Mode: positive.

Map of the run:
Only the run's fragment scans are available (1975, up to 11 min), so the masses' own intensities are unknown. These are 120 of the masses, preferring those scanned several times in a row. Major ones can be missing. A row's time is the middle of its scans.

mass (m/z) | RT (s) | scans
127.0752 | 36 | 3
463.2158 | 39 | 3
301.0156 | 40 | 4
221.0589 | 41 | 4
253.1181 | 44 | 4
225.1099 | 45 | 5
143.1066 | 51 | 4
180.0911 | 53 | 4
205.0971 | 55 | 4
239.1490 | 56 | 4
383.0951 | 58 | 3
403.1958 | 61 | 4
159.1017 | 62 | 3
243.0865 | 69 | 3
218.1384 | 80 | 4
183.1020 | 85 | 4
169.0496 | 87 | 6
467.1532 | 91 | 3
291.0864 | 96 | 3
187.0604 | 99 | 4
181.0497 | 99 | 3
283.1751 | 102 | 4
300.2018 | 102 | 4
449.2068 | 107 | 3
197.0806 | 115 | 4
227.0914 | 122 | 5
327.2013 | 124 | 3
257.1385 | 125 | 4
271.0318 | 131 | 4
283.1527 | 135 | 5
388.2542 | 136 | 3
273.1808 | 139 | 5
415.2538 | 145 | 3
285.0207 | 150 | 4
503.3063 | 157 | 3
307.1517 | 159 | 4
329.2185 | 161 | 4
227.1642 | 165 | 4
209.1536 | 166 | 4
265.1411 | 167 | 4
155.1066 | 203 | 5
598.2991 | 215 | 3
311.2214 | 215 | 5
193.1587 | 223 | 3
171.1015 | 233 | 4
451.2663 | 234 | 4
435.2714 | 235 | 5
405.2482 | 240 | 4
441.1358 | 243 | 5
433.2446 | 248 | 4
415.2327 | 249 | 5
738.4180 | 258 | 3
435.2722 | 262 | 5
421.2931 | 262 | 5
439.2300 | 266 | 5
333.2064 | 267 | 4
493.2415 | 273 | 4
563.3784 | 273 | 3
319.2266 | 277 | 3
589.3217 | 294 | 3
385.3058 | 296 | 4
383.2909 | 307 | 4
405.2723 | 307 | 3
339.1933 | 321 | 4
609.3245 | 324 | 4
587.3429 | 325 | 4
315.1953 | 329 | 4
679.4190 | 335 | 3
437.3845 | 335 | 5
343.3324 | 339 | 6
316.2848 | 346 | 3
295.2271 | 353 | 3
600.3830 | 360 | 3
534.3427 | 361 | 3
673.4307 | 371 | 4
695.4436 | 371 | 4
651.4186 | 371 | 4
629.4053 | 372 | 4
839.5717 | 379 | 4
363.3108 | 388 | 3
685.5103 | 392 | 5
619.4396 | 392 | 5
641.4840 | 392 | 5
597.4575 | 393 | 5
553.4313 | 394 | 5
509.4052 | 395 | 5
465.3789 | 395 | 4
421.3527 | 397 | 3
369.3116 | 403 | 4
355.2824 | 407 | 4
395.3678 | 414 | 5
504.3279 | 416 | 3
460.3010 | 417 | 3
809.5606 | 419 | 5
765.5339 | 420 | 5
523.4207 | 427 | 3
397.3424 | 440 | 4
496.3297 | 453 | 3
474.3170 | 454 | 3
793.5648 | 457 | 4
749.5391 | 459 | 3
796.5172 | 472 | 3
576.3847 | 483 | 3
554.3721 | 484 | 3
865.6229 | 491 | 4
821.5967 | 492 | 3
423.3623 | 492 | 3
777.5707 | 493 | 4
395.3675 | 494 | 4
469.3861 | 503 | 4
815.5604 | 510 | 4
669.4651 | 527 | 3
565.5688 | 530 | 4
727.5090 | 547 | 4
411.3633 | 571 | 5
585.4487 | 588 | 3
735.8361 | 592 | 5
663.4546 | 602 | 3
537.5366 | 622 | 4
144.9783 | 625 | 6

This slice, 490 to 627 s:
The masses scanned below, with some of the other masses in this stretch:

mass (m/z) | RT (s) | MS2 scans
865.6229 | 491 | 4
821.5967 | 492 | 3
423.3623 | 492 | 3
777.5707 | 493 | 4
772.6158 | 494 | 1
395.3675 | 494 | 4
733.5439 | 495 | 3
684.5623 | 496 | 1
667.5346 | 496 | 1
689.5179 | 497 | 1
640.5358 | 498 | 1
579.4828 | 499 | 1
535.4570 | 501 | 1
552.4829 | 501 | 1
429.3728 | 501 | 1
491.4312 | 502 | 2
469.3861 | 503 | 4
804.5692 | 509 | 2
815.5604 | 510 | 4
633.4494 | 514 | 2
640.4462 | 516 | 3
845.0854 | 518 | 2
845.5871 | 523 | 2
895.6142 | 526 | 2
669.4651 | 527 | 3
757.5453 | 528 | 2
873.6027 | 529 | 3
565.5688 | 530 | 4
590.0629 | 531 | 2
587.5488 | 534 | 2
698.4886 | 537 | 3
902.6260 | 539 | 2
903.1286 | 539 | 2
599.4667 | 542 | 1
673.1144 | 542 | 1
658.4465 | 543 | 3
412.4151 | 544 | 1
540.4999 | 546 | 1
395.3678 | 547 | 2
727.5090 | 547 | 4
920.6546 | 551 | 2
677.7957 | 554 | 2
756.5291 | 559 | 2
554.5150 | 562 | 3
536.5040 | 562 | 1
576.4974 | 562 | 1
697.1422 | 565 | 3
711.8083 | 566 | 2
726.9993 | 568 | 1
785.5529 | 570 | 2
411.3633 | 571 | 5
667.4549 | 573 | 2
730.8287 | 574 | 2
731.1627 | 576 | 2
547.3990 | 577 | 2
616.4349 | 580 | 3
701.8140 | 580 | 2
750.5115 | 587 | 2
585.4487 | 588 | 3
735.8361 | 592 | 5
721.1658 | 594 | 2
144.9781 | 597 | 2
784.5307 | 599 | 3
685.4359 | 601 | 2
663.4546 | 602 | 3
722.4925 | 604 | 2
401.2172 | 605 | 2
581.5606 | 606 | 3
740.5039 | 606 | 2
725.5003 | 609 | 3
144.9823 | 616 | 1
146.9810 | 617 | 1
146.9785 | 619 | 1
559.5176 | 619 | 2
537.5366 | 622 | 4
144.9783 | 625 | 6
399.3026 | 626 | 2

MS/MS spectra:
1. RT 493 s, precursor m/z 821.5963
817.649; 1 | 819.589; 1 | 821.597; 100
Tentative composition C42H86NaO13+. This ion alone may not settle the call.

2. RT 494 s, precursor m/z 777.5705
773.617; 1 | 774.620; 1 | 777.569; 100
Tentative composition C40H82NaO12+. This ion alone may not settle the call.

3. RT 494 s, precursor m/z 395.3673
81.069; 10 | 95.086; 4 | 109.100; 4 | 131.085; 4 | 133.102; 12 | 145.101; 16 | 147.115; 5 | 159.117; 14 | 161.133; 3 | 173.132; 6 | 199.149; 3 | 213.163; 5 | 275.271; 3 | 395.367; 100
Tentative composition C29H47+. (p = 0.88). Likely class: Steroids and steroid derivatives.
Chance of each structure: 19% Ikshusterol, CCC(CCC(C)C1CCC2C3C(O)C=C4CC(O)CCC4(C)C3CCC12C)C(C)C as [M+H-2H2O]+ | 4% Stigmast-4-ene-3,6-diol, CCC(CCC(C)C1CCC2C3CC(O)C4=CC(O)CCC4(C)C3CCC12C)C(C)C as [M+H-2H2O]+ | 4% CCC(CCC(C)C1CCC2C3C=CC4=CC=CCC4(C)C3CCC12C)C(C)C as [M+H]+ | 73% none of these
Peak formulas, by exact mass: 395.367: precursor | 213.163: C16H21+ (C13H26 lost) | 199.149: C15H19+ (C14H28 lost) | 173.132: C13H17+ | 159.117: C12H15+ | 145.101: C11H13+ | 131.085: C10H11+ | 95.086: C7H11+ | 81.069: C6H9+

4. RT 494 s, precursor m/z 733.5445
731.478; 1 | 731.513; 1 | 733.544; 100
Tentative composition C38H78NaO11+. This ion alone may not settle the call.

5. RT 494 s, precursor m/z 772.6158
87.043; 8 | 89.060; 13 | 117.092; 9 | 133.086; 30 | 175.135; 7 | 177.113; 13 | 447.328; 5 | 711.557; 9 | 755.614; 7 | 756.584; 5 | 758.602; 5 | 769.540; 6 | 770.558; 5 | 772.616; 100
Ion formula C40H86NO12+; adduct and structure open. (p = 0.96). Likely class: Organooxygen compounds. This scan alone may not settle the call.
Peak formulas, by exact mass: 772.616: precursor | 756.584: C39H82NO12+ (CH4 lost) | 711.557: C38H79O11+ (C2H7NO lost) | 175.135: C12H17N+• | 133.086: C6H13O3+ | 89.060: C4H9O2+ | 87.043: C4H7O2+

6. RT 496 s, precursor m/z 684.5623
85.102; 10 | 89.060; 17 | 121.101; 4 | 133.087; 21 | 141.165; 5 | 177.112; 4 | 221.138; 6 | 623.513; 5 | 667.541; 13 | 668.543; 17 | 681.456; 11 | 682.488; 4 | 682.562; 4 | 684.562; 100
Likely formula C36H74O10 ([M+NH4]+, ion C36H78NO10+).

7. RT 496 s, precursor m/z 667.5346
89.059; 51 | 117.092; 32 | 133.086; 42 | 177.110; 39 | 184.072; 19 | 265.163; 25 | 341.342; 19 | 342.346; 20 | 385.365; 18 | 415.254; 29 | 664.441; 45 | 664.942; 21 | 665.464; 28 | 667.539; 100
Elutes with scan 6, and together they fit one molecule, C36H74O10, as [M+NH4]+ there and [M+H]+ here. Going by this scan only: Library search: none. Formula: undetermined. Small ions: 133.086 C6H13O3+, 89.059 C4H9O2+. Commonly read as 133.086 (polyethylene glycol unit), 89.059 (polyethylene glycol unit), though other structures fit.

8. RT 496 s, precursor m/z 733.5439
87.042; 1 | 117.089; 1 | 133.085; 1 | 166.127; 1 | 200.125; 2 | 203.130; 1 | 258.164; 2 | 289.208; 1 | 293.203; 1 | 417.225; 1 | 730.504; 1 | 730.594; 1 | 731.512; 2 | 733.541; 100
Tentative composition C38H78NaO11+. This ion alone may not settle the call.

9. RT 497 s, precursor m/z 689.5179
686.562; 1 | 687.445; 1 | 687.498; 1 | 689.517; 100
Elutes with scan 6, and the two masses fit one molecule, C36H74O10, as [M+NH4]+ there and [M+Na]+ here. The ion is then C36H74NaO10+.

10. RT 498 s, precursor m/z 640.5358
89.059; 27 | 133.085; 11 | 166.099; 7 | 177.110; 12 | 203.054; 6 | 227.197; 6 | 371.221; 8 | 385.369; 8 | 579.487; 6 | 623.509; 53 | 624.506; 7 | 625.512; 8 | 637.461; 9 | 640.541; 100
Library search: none. Formula: undetermined. Mass differences fit NH3 to 623.509.

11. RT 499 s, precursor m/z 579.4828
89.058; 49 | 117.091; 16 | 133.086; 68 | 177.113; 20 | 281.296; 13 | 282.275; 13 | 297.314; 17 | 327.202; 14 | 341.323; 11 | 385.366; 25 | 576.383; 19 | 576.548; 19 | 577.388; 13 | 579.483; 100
Tentative composition C32H67O8+.

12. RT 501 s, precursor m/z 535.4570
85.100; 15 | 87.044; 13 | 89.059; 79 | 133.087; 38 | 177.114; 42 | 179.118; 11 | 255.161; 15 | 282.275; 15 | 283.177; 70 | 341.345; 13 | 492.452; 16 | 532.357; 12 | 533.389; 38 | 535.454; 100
Tentative composition C30H63O7+.

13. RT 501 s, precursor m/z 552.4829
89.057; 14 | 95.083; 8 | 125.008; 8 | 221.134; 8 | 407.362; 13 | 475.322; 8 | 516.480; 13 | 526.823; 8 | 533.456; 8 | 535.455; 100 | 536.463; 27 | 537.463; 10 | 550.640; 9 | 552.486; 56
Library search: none. Formula: undetermined. Mass differences fit NH3 to 535.455.

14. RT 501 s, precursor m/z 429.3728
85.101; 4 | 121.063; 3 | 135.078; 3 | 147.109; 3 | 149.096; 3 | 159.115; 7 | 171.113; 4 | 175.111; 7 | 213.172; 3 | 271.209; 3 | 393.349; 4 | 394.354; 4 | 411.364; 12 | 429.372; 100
Tentative composition C29H49O2+.

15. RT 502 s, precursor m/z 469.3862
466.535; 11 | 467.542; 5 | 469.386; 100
Tentative composition C26H54NaO5+. This ion alone may not settle the call.

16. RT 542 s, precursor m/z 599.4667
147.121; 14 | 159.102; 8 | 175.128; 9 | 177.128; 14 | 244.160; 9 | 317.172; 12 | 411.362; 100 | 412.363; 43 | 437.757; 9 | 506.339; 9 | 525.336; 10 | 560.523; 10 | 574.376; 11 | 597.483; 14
Ion formula C38H63O5+; adduct and structure open. (p = 0.94).
Peak formulas, by exact mass: 411.362: C29H47O+ (C9H16O4 lost) | 177.128: C12H17O+ | 159.102: C8H15O3+

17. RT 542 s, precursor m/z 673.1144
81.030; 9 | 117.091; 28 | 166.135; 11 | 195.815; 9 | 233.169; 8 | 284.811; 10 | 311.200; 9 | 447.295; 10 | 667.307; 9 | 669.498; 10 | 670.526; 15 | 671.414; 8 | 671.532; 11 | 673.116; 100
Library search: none. Formula: undetermined. Small ions: 117.091 C6H13O2+.

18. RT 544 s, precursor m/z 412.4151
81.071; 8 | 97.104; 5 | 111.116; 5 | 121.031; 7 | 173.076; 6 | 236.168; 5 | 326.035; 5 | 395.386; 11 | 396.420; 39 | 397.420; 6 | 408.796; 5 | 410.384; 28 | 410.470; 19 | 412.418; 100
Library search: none. Formula: undetermined. Small ions: 111.116 C8H15+.

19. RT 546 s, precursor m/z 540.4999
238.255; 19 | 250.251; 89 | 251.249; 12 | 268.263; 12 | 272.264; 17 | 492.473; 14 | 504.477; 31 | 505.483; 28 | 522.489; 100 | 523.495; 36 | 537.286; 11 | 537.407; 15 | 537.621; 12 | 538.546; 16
Ion formula C33H66NO4+; adduct and structure open. (p = 0.98).
Peak formulas, by exact mass: 522.489: C33H64NO3+ (H2O lost) | 504.477: C33H62NO2+ (2 H2O lost) | 268.263: C17H34NO+

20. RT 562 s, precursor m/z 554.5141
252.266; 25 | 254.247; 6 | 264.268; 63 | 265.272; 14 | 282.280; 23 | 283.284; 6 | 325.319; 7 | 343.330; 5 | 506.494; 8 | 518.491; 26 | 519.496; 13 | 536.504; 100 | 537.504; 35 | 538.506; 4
Tentatively the lipid Cer 34:1;O3 (C34H67NO4, [M+H]+). This scan alone may not settle the call. (p = 0.69).
Peak formulas, by exact mass: 536.504: C34H66NO3+ (H2O lost) | 518.491: C34H64NO2+ (2 H2O lost) | 506.494: C33H64NO2+ (CH4O2 lost) | 282.280: C18H36NO+ | 264.268: C18H34N+ | 254.247: C16H32NO+

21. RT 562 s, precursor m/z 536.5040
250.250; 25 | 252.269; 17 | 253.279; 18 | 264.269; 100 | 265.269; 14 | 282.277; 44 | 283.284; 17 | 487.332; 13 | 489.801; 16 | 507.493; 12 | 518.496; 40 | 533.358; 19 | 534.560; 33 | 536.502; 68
Elutes with scan 20, and together they fit one molecule, C34H67NO4, as [M+H]+ there and [M+H-H2O]+ here. Going by this scan only: Lipid: Cer 18:1;O2/16:1 (C34H65NO3, [M+H]+).
Peak formulas, by exact mass: 536.502: precursor | 264.269: C18H34N+ | 252.269: C17H34N+

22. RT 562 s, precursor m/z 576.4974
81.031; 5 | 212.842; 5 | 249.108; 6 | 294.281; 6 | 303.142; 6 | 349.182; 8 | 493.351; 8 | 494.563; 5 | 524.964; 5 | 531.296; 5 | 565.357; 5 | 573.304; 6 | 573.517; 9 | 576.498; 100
Comes out with scan 20, and the two masses fit one molecule, C34H67NO4, as [M+H]+ there and [M+Na]+ here. That would make the ion C34H67NNaO4+.

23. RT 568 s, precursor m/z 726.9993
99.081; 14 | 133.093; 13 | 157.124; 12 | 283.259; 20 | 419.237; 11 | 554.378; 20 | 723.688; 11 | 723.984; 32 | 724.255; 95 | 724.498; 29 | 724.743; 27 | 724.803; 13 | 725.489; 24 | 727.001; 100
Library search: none. Formula: undetermined.

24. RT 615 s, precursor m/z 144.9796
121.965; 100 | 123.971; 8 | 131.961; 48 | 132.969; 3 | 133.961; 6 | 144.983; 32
Likely inorganic or metal-containing ion. (p = 0.80)

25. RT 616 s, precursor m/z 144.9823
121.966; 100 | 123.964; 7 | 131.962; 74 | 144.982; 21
Likely inorganic or metal-containing ion. (p = 0.80)

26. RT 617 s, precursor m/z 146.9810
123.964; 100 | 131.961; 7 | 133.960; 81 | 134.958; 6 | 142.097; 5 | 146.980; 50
Likely inorganic or metal-containing ion. This scan alone may not settle the call. (p = 0.58)

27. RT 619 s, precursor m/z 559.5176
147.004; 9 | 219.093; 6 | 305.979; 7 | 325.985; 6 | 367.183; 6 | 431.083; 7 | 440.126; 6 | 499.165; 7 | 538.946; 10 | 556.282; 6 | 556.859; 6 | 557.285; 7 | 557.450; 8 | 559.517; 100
Tentative composition C34H68N2NaO2+. This ion alone may not settle the call.

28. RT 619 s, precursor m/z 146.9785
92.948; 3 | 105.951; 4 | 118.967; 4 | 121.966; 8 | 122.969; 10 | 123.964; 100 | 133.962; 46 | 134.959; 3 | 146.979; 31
Likely inorganic or metal-containing ion. (p = 0.80)

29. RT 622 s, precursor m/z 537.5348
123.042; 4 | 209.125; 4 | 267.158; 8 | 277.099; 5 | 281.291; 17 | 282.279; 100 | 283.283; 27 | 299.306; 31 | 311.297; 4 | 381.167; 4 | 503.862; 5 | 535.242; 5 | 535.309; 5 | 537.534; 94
[M+H]+ of C34H68N2O2; a weak lead is N-[2-(hexadecanoylamino)ethyl]hexadecanamide, CCCCCCCCCCCCCCCC(=O)NCCNC(=O)CCCCCCCCCCCCCCC or something close to it. (p = 0.66). Likely class: Fatty Acyls.
Peak formulas, by exact mass: 537.534: precursor | 299.306: C18H39N2O+ | 282.279: C18H36NO+

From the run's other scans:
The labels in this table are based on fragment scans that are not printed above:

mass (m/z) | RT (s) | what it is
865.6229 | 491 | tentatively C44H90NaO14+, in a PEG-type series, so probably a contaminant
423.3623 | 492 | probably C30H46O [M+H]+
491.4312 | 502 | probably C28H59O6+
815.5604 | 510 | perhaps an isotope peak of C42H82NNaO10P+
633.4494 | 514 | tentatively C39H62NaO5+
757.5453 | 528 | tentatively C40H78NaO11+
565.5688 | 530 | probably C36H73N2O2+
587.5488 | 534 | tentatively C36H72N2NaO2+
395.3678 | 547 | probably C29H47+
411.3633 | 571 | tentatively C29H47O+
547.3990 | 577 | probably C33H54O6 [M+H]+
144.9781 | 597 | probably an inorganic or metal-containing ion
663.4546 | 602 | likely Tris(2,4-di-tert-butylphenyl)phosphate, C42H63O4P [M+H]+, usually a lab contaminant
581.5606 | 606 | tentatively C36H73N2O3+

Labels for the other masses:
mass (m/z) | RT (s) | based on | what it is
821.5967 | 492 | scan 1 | tentatively C42H86NaO13+, in a PEG-type series, so probably a contaminant
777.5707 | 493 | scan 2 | tentatively C40H82NaO12+, in a PEG-type series, so probably a contaminant
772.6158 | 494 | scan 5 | probably C40H86NO12+
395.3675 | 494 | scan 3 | tentatively C29H47+
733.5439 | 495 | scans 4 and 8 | tentatively C38H78NaO11+, in a PEG-type series, so probably a contaminant
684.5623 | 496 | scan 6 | probably C36H74O10 [M+NH4]+
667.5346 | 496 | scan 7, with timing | probably [M+H]+ of the molecule that gives 684.5623 (C36H74O10)
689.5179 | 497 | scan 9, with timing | probably [M+Na]+ of the molecule that gives 684.5623 (C36H74O10)
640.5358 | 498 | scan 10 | no label
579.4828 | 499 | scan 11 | tentatively C32H67O8+
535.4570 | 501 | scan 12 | tentatively C30H63O7+
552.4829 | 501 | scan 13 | no label
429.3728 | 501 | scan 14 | tentatively C29H49O2+
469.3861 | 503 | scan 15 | tentatively C26H54NaO5+
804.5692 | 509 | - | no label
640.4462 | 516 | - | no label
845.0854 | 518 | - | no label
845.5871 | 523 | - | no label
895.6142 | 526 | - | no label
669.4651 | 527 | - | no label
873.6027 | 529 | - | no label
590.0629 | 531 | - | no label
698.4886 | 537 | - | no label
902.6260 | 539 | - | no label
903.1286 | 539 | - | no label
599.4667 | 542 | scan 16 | C38H63O5+
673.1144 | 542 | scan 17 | no label
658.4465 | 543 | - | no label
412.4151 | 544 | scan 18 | no label
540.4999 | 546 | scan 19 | C33H66NO4+
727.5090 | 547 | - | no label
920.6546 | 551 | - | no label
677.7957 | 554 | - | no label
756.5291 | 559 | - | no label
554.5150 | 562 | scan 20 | tentatively Cer 34:1;O3, C34H67NO4 [M+H]+
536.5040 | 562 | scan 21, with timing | Cer 18:1;O2/16:1, C34H65NO3 [M+H]+, though it may just be [M+H-H2O]+ of the molecule that gives 554.5150 (tentatively Cer 34:1;O3)
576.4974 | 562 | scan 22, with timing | probably [M+Na]+ of the molecule that gives 554.5150 (tentatively Cer 34:1;O3)
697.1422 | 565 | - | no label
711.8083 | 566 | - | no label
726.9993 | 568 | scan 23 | no label
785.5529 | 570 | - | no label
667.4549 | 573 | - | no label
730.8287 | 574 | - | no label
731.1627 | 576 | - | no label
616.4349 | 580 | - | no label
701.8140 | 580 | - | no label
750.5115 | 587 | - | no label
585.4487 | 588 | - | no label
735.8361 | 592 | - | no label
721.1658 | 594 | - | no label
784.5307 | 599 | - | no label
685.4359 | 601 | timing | probably [M+Na]+ of the molecule that gives 663.4546 (likely Tris(2,4-di-tert-butylphenyl)phosphate), usually a lab contaminant
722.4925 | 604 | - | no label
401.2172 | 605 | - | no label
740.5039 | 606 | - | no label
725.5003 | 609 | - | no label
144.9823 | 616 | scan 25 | probably an inorganic or metal-containing ion
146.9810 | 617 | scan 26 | probably an inorganic or metal-containing ion
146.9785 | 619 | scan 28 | probably an inorganic or metal-containing ion
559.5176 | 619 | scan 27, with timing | probably [M+Na]+ of the molecule that gives 537.5366 (tentatively N-[2-(hexadecanoylamino)ethyl]hexadecanamide or an isomer), usually a lab contaminant
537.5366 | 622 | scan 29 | tentatively N-[2-(hexadecanoylamino)ethyl]hexadecanamide or an isomer, C34H68N2O2 [M+H]+, usually a lab contaminant
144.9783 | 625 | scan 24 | probably an inorganic or metal-containing ion
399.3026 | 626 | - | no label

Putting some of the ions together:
- At 496 s, 3 masses probably come from one molecule, C36H74O10: 684.5623 [M+NH4]+, 667.5346 [M+H]+ and 689.5179 [M+Na]+.
- At 562 s, 2 masses probably come from one molecule, tentatively Cer 34:1;O3 (C34H67NO4): 554.5150 [M+H]+ and 576.4974 [M+Na]+.
- At 602 s, 2 masses probably come from one molecule, likely Tris(2,4-di-tert-butylphenyl)phosphate (C42H63O4P), usually a lab contaminant: 663.4546 [M+H]+ and 685.4359 [M+Na]+.
- At 622 s, 2 masses probably come from one molecule, tentatively N-[2-(hexadecanoylamino)ethyl]hexadecanamide or an isomer (C34H68N2O2), usually a lab contaminant: 537.5366 [M+H]+ and 559.5176 [M+Na]+.